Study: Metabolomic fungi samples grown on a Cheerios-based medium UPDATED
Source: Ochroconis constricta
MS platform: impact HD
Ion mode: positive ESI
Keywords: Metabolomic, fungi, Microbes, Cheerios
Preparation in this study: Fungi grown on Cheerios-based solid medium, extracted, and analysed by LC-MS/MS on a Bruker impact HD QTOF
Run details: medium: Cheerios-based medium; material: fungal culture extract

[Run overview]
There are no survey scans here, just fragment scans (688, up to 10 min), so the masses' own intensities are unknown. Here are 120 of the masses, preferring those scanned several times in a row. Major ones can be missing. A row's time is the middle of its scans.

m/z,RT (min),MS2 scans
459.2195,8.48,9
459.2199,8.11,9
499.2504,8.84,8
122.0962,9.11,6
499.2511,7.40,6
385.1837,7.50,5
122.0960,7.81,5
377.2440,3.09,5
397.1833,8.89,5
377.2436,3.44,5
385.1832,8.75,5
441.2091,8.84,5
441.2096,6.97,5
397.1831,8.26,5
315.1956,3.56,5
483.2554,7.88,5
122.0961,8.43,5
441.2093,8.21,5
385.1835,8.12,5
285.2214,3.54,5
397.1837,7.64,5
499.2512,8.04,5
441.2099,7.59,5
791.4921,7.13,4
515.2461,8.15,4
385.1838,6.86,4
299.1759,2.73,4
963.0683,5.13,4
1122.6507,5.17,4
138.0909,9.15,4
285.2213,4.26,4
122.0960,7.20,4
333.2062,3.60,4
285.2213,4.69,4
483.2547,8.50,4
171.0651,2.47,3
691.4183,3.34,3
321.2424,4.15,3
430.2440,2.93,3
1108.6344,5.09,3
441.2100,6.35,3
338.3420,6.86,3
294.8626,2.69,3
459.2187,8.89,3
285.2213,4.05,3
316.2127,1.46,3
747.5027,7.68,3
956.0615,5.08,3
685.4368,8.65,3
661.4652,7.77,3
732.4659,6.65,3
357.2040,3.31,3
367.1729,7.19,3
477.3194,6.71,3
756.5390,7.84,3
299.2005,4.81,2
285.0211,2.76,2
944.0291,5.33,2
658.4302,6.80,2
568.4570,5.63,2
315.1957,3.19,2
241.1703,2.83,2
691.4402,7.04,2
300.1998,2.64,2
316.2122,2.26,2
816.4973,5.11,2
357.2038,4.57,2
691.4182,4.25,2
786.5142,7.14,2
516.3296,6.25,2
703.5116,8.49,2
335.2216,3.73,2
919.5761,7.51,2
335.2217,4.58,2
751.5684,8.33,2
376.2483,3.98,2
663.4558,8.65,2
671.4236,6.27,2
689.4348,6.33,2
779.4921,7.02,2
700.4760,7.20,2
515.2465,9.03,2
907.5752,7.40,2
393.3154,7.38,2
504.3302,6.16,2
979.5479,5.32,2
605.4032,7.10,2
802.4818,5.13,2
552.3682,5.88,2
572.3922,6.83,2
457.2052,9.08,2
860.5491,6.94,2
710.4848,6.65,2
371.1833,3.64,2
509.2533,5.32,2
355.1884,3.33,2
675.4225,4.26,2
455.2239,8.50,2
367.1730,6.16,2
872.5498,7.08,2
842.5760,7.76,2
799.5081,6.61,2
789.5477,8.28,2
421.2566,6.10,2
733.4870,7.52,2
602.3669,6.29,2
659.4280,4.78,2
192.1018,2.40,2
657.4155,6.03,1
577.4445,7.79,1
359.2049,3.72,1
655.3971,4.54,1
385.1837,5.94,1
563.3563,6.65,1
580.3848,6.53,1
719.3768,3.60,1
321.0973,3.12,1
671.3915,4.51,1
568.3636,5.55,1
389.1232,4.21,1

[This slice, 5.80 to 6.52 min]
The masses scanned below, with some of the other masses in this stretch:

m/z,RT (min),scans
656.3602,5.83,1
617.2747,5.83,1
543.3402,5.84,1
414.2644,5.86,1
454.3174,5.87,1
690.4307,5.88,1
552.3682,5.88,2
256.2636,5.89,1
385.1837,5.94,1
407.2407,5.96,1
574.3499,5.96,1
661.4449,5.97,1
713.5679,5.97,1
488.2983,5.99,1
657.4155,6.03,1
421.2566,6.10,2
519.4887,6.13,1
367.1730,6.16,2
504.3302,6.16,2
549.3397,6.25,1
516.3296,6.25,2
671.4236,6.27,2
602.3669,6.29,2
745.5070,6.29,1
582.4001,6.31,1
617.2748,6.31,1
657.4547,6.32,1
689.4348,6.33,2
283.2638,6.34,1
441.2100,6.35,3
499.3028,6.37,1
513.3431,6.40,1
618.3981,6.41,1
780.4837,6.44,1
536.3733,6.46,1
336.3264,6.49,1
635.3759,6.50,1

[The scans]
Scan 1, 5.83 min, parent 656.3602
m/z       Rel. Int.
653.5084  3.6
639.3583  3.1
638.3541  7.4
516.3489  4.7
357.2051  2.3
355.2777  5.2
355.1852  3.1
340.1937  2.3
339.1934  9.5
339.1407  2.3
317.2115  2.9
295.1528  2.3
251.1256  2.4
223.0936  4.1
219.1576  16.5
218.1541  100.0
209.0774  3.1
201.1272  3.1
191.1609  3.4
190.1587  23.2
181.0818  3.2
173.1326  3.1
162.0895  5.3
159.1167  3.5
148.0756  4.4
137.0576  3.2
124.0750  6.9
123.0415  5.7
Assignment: Tentative composition C41H46N5O3+.
Fragment ions:
- 124.0750: C7H10NO+
- 148.0756: C9H10NO+
- 190.1587: C13H20N+
- 218.1541: C14H20NO+

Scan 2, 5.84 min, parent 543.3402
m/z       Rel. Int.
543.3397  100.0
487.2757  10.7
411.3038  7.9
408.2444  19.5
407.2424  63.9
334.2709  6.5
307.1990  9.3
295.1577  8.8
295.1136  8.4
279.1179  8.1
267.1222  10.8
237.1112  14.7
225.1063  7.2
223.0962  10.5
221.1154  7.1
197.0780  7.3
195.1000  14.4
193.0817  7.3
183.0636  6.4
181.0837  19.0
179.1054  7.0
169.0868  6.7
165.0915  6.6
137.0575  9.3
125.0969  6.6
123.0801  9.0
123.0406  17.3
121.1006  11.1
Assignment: Neutral losses: C4H8 to 487.2757. Fragments with one fitting formula: 123.0801 C8H11O+, 121.1006 C9H13+.

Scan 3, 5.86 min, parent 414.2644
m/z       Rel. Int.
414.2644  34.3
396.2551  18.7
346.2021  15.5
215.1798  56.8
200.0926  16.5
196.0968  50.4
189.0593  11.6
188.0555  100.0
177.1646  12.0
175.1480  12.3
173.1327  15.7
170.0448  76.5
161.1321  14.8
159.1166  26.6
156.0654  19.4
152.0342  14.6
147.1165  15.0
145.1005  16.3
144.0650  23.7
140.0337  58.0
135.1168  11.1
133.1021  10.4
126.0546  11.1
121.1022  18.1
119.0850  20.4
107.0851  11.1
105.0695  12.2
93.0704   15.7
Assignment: Likely formula C25H35NO4 ([M+H]+, ion C25H36NO4+).
Fragment ions:
- 93.0704: C7H9+
- 105.0695: C8H9+
- 107.0851: C8H11+
- 119.0850: C9H11+
- 126.0546: C6H8NO2+
- 135.1168: C10H15+
- 140.0337: C6H6NO3+
- 144.0650: C6H10NO3+
- 145.1005: C11H13+
- 147.1165: C11H15+
- 152.0342: C7H6NO3+
- 156.0654: C7H10NO3+
- 159.1166: C12H15+
- 161.1321: C12H17+
- 170.0448: C7H8NO4+
- 173.1327: C13H17+
- 175.1480: C13H19+
- 196.0968: C10H14NO3+
- 215.1798: C16H23+
- 346.2021: C20H28NO4+ (C5H8 lost)
- 414.2644: C25H36NO4+ precursor
Ranked candidates for C25H35NO4 [M+H]+:
- Phomasetin, CC=CC=CC1C(C)=CC2CC(C)CCC2C1(C)C(O)=C1C(=O)C(CO)N(C)C1=O, p=0.48
- Coniosetin, CC=CC=CC1C(C)=CC2CC(C)CCC2C1(C)C(O)=C1C(=O)C(C(C)O)N=C1O, p=0.16
- none of these, p=0.36

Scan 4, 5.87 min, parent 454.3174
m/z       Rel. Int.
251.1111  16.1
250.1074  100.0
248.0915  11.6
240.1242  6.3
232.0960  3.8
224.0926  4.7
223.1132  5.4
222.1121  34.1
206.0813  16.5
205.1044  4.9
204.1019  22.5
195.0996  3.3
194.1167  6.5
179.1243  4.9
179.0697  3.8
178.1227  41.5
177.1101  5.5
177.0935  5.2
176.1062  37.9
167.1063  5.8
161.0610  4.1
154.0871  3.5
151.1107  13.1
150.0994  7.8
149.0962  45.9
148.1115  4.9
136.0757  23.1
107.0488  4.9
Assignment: Tentative composition C25H44NO6+. This ion alone may not settle the call.
Fragment ions:
- 107.0488: C7H7O+
- 136.0757: C8H10NO+
- 148.1115: C10H14N+
- 149.0962: C10H13O+
- 151.1107: C10H15O+
- 167.1063: C10H15O2+
- 176.1062: C11H14NO+
- 178.1227: C11H16NO+
- 194.1167: C11H16NO2+
- 204.1019: C12H14NO2+
- 206.0813: C11H12NO3+
- 222.1121: C12H16NO3+
- 248.0915: C13H14NO4+

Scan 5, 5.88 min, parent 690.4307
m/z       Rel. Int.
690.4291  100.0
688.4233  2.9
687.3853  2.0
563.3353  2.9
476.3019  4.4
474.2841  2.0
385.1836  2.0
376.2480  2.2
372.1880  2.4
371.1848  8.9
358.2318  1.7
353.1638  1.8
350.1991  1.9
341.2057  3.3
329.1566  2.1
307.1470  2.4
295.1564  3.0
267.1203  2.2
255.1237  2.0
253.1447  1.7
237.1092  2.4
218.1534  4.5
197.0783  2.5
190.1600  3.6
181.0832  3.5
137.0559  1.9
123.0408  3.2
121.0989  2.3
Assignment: Tentative composition C35H61N3NaO9+. Likely class: Peptidomimetics.
Fragment ions:
- 137.0559: C3H9N2O4+
- 181.0832: C8H14NaO3+
- 197.0783: C8H14NaO4+
- 218.1534: C14H20NO+
- 237.1092: C11H18NaO4+
- 253.1447: C17H19NO+•
- 267.1203: C12H20NaO5+
- 295.1564: C19H21NO2+•
- 329.1566: C14H26NaO7+
- 341.2057: C17H29N2O5+
- 353.1638: C24H21N2O+
- 371.1848: C22H27O5+
- 376.2480: C22H34NO4+
- 474.2841: C27H40NO6+
Ranked candidates for C35H61N3O9 [M+Na]+:
- Enniatin A1, CCC(C)C1C(=O)OC(C(C)C)C(=O)N(C)C(C(C)CC)C(=O)OC(C(C)C)C(=O)N(C)C(C(C)C)C(=O)OC(C(C)C)C(=O)N1C, p=0.14
- Enniatin I, CCC(C)C1OC(=O)C(C(C)C)N(C)C(=O)C(C(C)C)OC(=O)C(C(C)C)N(C)C(=O)C(C(C)CC)OC(=O)C(C(C)C)N(C)C1=O, p=0.05
- Enniatin G, CC(C)CC1C(=O)OC(C(C)C)C(=O)N(C)C(C(C)C)C(=O)OC(C(C)C)C(=O)N(C)C(CC(C)C)C(=O)OC(C(C)C)C(=O)N1C, p=0.05
- none of these, p=0.76

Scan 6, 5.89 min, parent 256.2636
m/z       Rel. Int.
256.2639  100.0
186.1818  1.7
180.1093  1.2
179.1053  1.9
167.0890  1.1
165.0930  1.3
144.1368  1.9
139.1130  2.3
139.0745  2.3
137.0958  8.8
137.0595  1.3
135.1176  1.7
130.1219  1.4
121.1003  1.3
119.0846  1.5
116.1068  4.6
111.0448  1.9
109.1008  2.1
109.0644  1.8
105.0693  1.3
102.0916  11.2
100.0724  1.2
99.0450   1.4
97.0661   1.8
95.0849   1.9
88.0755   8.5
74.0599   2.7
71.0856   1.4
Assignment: Likely formula C16H33NO ([M+H]+, ion C16H34NO+).
Fragment ions:
- 71.0856: C5H11+
- 74.0599: C3H8NO+
- 88.0755: C4H10NO+
- 95.0849: C7H11+
- 102.0916: C5H12NO+
- 109.1008: C8H13+
- 116.1068: C6H14NO+
- 121.1003: C9H13+
- 130.1219: C7H16NO+
- 135.1176: C10H15+
- 256.2639: C16H34NO+ precursor

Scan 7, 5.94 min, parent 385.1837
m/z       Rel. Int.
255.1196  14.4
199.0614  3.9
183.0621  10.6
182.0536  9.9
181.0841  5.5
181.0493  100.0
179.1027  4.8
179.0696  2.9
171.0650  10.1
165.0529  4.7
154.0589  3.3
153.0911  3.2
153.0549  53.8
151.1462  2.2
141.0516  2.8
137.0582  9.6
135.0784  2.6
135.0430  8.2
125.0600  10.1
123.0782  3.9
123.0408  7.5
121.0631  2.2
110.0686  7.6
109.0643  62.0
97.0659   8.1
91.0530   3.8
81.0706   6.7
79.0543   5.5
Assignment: Fragments with one fitting formula: 171.0650 C8H11O4+, 153.0549 C8H9O3+, 125.0600 C7H9O2+, 79.0543 C6H7+.

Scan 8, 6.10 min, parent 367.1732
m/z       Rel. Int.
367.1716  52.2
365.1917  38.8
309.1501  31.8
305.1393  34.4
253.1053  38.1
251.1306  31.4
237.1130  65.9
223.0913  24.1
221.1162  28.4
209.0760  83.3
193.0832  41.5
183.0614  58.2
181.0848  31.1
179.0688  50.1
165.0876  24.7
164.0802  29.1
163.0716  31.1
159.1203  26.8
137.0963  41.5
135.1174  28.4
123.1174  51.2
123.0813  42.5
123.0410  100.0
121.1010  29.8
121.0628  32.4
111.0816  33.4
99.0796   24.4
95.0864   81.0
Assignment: Tentative composition C17H28NaO7+. The call may need more than this one scan.

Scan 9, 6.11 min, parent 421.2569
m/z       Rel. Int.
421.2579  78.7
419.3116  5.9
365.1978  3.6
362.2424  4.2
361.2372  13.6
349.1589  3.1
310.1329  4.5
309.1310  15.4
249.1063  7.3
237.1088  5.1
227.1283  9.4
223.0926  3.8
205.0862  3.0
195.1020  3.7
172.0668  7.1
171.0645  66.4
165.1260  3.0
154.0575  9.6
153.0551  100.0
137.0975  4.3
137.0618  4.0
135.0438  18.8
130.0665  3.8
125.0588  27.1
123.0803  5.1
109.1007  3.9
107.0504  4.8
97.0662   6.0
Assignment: Tentative composition C22H38NaO6+.
Fragment ions:
- 123.0803: C8H11O+
- 125.0588: C7H9O2+
- 135.0438: C8H7O2+
- 153.0551: C8H9O3+
- 171.0645: C8H11O4+
- 227.1283: C12H19O4+
- 237.1088: C11H18NaO4+
- 309.1310: C14H22NaO6+
- 361.2372: C22H33O4+
- 421.2579: C22H38NaO6+ precursor

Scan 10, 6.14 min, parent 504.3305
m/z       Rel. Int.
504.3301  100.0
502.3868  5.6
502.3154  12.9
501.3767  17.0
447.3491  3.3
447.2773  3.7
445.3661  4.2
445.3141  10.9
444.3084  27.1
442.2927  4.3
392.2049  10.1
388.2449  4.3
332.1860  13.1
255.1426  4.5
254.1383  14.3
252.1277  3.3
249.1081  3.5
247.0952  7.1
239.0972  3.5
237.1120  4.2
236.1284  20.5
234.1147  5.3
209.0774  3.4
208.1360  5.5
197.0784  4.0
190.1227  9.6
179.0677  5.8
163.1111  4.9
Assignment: Tentative composition C27H47NNaO6+.
Fragment ions:
- 163.1111: C11H15O+
- 179.0677: C8H12NaO3+
- 190.1227: C12H16NO+
- 197.0784: C8H14NaO4+
- 209.0774: C9H14NaO4+
- 236.1284: C13H18NO3+
- 237.1120: C13H17O4+
- 247.0952: C14H15O4+
- 254.1383: C13H20NO4+
- 388.2449: C21H35NNaO4+
- 392.2049: C19H31NNaO6+
- 444.3084: C25H43NNaO4+ (C2H4O2 lost)
- 504.3301: C27H47NNaO6+ precursor

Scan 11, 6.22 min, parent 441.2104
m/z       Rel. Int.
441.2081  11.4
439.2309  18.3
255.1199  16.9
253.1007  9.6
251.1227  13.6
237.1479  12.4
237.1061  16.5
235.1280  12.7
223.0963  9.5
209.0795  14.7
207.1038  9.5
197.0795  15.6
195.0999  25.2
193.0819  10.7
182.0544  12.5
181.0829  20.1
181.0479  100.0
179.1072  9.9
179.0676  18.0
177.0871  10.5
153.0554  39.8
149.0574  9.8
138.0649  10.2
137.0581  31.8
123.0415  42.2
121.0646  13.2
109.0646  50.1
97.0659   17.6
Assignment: Ion formula C20H34NaO9+; adduct and structure open. This scan alone may not settle the call.

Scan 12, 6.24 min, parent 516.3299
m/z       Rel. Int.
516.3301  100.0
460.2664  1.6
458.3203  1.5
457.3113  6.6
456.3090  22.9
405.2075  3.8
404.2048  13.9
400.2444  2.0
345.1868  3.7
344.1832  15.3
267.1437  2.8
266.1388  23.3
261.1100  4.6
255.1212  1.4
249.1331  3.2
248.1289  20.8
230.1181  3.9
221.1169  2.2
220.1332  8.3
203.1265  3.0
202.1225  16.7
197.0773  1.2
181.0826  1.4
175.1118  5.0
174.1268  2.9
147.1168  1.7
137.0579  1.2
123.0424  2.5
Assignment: Likely formula C28H47NO6 ([M+Na]+, ion C28H47NNaO6+).
Fragment ions:
- 137.0579: C6H10NaO2+
- 147.1168: C11H15+
- 174.1268: C12H16N+
- 175.1118: C12H15O+
- 181.0826: C8H14NaO3+
- 197.0773: C8H14NaO4+
- 202.1225: C13H16NO+
- 220.1332: C13H18NO2+
- 221.1169: C13H17O3+
- 230.1181: C14H16NO2+
- 261.1100: C13H18NaO4+
- 266.1388: C14H20NO4+
- 344.1832: C18H27NNaO4+
- 400.2444: C22H35NNaO4+
- 404.2048: C20H31NNaO6+
- 460.2664: C24H39NNaO6+ (C4H8 lost)
- 516.3301: C28H47NNaO6+ precursor

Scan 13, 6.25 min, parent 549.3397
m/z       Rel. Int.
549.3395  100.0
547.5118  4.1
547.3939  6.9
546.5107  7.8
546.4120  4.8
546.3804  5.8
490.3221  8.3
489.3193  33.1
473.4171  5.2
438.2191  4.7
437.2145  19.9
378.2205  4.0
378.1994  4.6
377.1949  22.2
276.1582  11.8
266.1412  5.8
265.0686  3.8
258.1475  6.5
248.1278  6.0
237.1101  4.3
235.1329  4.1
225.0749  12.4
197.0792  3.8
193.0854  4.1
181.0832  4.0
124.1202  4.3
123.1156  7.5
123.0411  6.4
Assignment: Tentative composition C29H50NaO8+.

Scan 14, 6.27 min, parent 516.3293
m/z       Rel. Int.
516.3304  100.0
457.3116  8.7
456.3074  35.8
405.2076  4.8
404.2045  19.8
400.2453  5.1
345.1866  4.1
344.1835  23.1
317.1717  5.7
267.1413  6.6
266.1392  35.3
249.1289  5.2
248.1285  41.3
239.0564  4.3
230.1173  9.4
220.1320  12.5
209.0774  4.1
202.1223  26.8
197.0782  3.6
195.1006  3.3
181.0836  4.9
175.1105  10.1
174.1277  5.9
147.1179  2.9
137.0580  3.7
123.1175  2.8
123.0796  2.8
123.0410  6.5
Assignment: Likely formula C28H47NO6 ([M+Na]+, ion C28H47NNaO6+).
Fragment ions:
- 123.0796: C8H11O+
- 123.1175: C9H15+
- 137.0580: C6H10NaO2+
- 174.1277: C12H16N+
- 175.1105: C12H15O+
- 181.0836: C8H14NaO3+
- 195.1006: C11H15O3+
- 197.0782: C8H14NaO4+
- 202.1223: C13H16NO+
- 209.0774: C9H14NaO4+
- 220.1320: C13H18NO2+
- 230.1173: C14H16NO2+
- 248.1285: C14H18NO3+
- 266.1392: C14H20NO4+
- 317.1717: C17H26NaO4+
- 344.1835: C18H27NNaO4+
- 400.2453: C22H35NNaO4+
- 404.2045: C20H31NNaO6+
- 456.3074: C26H43NNaO4+ (C2H4O2 lost)
- 516.3304: C28H47NNaO6+ precursor

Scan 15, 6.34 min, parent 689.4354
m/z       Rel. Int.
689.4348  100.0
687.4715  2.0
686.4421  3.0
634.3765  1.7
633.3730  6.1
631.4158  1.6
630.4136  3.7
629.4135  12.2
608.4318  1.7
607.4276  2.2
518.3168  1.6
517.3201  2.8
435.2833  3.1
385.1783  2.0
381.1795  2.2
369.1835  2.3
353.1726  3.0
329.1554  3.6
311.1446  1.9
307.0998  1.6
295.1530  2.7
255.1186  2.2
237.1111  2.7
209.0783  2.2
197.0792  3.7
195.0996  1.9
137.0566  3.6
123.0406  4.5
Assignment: Neutral losses: C4H8 to 633.3730, C2H4O2 to 629.4135.

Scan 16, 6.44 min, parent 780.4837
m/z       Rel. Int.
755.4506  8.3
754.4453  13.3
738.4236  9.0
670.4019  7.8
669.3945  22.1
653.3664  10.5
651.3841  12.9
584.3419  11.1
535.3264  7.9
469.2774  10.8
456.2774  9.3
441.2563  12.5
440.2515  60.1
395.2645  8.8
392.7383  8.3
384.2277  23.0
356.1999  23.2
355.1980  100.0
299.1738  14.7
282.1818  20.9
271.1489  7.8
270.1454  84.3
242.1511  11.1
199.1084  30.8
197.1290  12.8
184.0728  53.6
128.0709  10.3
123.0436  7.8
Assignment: Fragments with one fitting formula: 128.0709 C6H10NO2+.

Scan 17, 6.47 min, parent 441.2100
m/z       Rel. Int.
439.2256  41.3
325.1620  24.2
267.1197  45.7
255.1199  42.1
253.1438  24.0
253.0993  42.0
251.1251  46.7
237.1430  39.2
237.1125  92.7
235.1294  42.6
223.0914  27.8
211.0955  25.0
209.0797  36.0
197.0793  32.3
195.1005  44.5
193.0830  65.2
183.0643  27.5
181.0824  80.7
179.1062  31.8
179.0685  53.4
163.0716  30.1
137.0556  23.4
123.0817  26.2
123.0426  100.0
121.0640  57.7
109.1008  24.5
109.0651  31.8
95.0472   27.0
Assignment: Likely formula C20H34O9 ([M+Na]+, ion C20H34NaO9+). This scan alone may not settle the call.
Fragment ions:
- 95.0472: C4H8NaO+
- 109.0651: C7H9O+
- 109.1008: C8H13+
- 121.0640: C8H9O+
- 179.0685: C8H12NaO3+
- 179.1062: C11H15O2+
- 181.0824: C8H14NaO3+
- 183.0643: C9H11O4+
- 193.0830: C9H14NaO3+
- 195.1005: C11H15O3+
- 209.0797: C11H13O4+
- 211.0955: C11H15O4+
- 235.1294: C12H20NaO3+
- 237.1125: C13H17O4+
- 251.1251: C12H20NaO4+
- 253.1438: C14H21O4+
- 255.1199: C11H20NaO5+
- 267.1197: C12H20NaO5+
- 325.1620: C15H26NaO6+

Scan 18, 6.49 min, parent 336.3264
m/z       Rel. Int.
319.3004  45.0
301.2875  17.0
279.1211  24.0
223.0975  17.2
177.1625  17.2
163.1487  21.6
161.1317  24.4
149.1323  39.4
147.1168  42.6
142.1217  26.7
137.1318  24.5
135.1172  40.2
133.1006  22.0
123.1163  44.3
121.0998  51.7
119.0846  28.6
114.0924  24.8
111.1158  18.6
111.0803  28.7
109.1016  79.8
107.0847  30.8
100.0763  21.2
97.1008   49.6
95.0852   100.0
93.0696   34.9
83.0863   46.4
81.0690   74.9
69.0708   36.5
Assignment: Likely formula C22H41NO ([M+H]+, ion C22H42NO+).
Fragment ions:
- 81.0690: C6H9+
- 83.0863: C6H11+
- 93.0696: C7H9+
- 95.0852: C7H11+
- 97.1008: C7H13+
- 100.0763: C5H10NO+
- 107.0847: C8H11+
- 109.1016: C8H13+
- 111.0803: C7H11O+
- 111.1158: C8H15+
- 119.0846: C9H11+
- 123.1163: C9H15+
- 133.1006: C10H13+
- 135.1172: C10H15+
- 137.1318: C10H17+
- 142.1217: C8H16NO+
- 147.1168: C11H15+
- 149.1323: C11H17+
- 161.1317: C12H17+
- 163.1487: C12H19+
- 177.1625: C13H21+
- 301.2875: C22H37+ (H2O + NH3 lost)

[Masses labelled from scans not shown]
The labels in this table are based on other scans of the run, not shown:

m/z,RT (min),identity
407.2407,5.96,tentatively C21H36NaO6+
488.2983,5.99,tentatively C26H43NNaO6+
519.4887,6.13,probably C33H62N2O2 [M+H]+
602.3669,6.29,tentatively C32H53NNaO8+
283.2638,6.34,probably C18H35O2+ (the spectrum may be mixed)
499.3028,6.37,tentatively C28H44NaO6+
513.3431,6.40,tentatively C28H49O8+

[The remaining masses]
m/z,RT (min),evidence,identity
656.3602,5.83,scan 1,tentatively C41H46N5O3+
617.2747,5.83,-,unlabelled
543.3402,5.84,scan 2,unlabelled
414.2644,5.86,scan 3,probably C25H35NO4 [M+H]+
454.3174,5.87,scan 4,tentatively C25H44NO6+
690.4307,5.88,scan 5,tentatively C35H61N3NaO9+
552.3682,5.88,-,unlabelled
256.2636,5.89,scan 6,probably C16H33NO [M+H]+
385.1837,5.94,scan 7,unlabelled
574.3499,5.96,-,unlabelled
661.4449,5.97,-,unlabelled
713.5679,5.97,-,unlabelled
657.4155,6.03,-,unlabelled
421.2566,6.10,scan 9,tentatively C22H38NaO6+
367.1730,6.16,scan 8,tentatively C17H28NaO7+
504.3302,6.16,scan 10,tentatively C27H47NNaO6+
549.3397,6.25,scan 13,tentatively C29H50NaO8+
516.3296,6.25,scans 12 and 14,probably C28H47NO6 [M+Na]+
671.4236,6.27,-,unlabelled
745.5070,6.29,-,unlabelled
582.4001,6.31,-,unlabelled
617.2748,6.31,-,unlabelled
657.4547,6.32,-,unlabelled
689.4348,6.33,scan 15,unlabelled
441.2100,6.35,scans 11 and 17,probably C20H34O9 [M+Na]+
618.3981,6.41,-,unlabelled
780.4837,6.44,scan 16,unlabelled
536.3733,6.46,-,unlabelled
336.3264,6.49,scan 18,probably C22H41NO [M+H]+
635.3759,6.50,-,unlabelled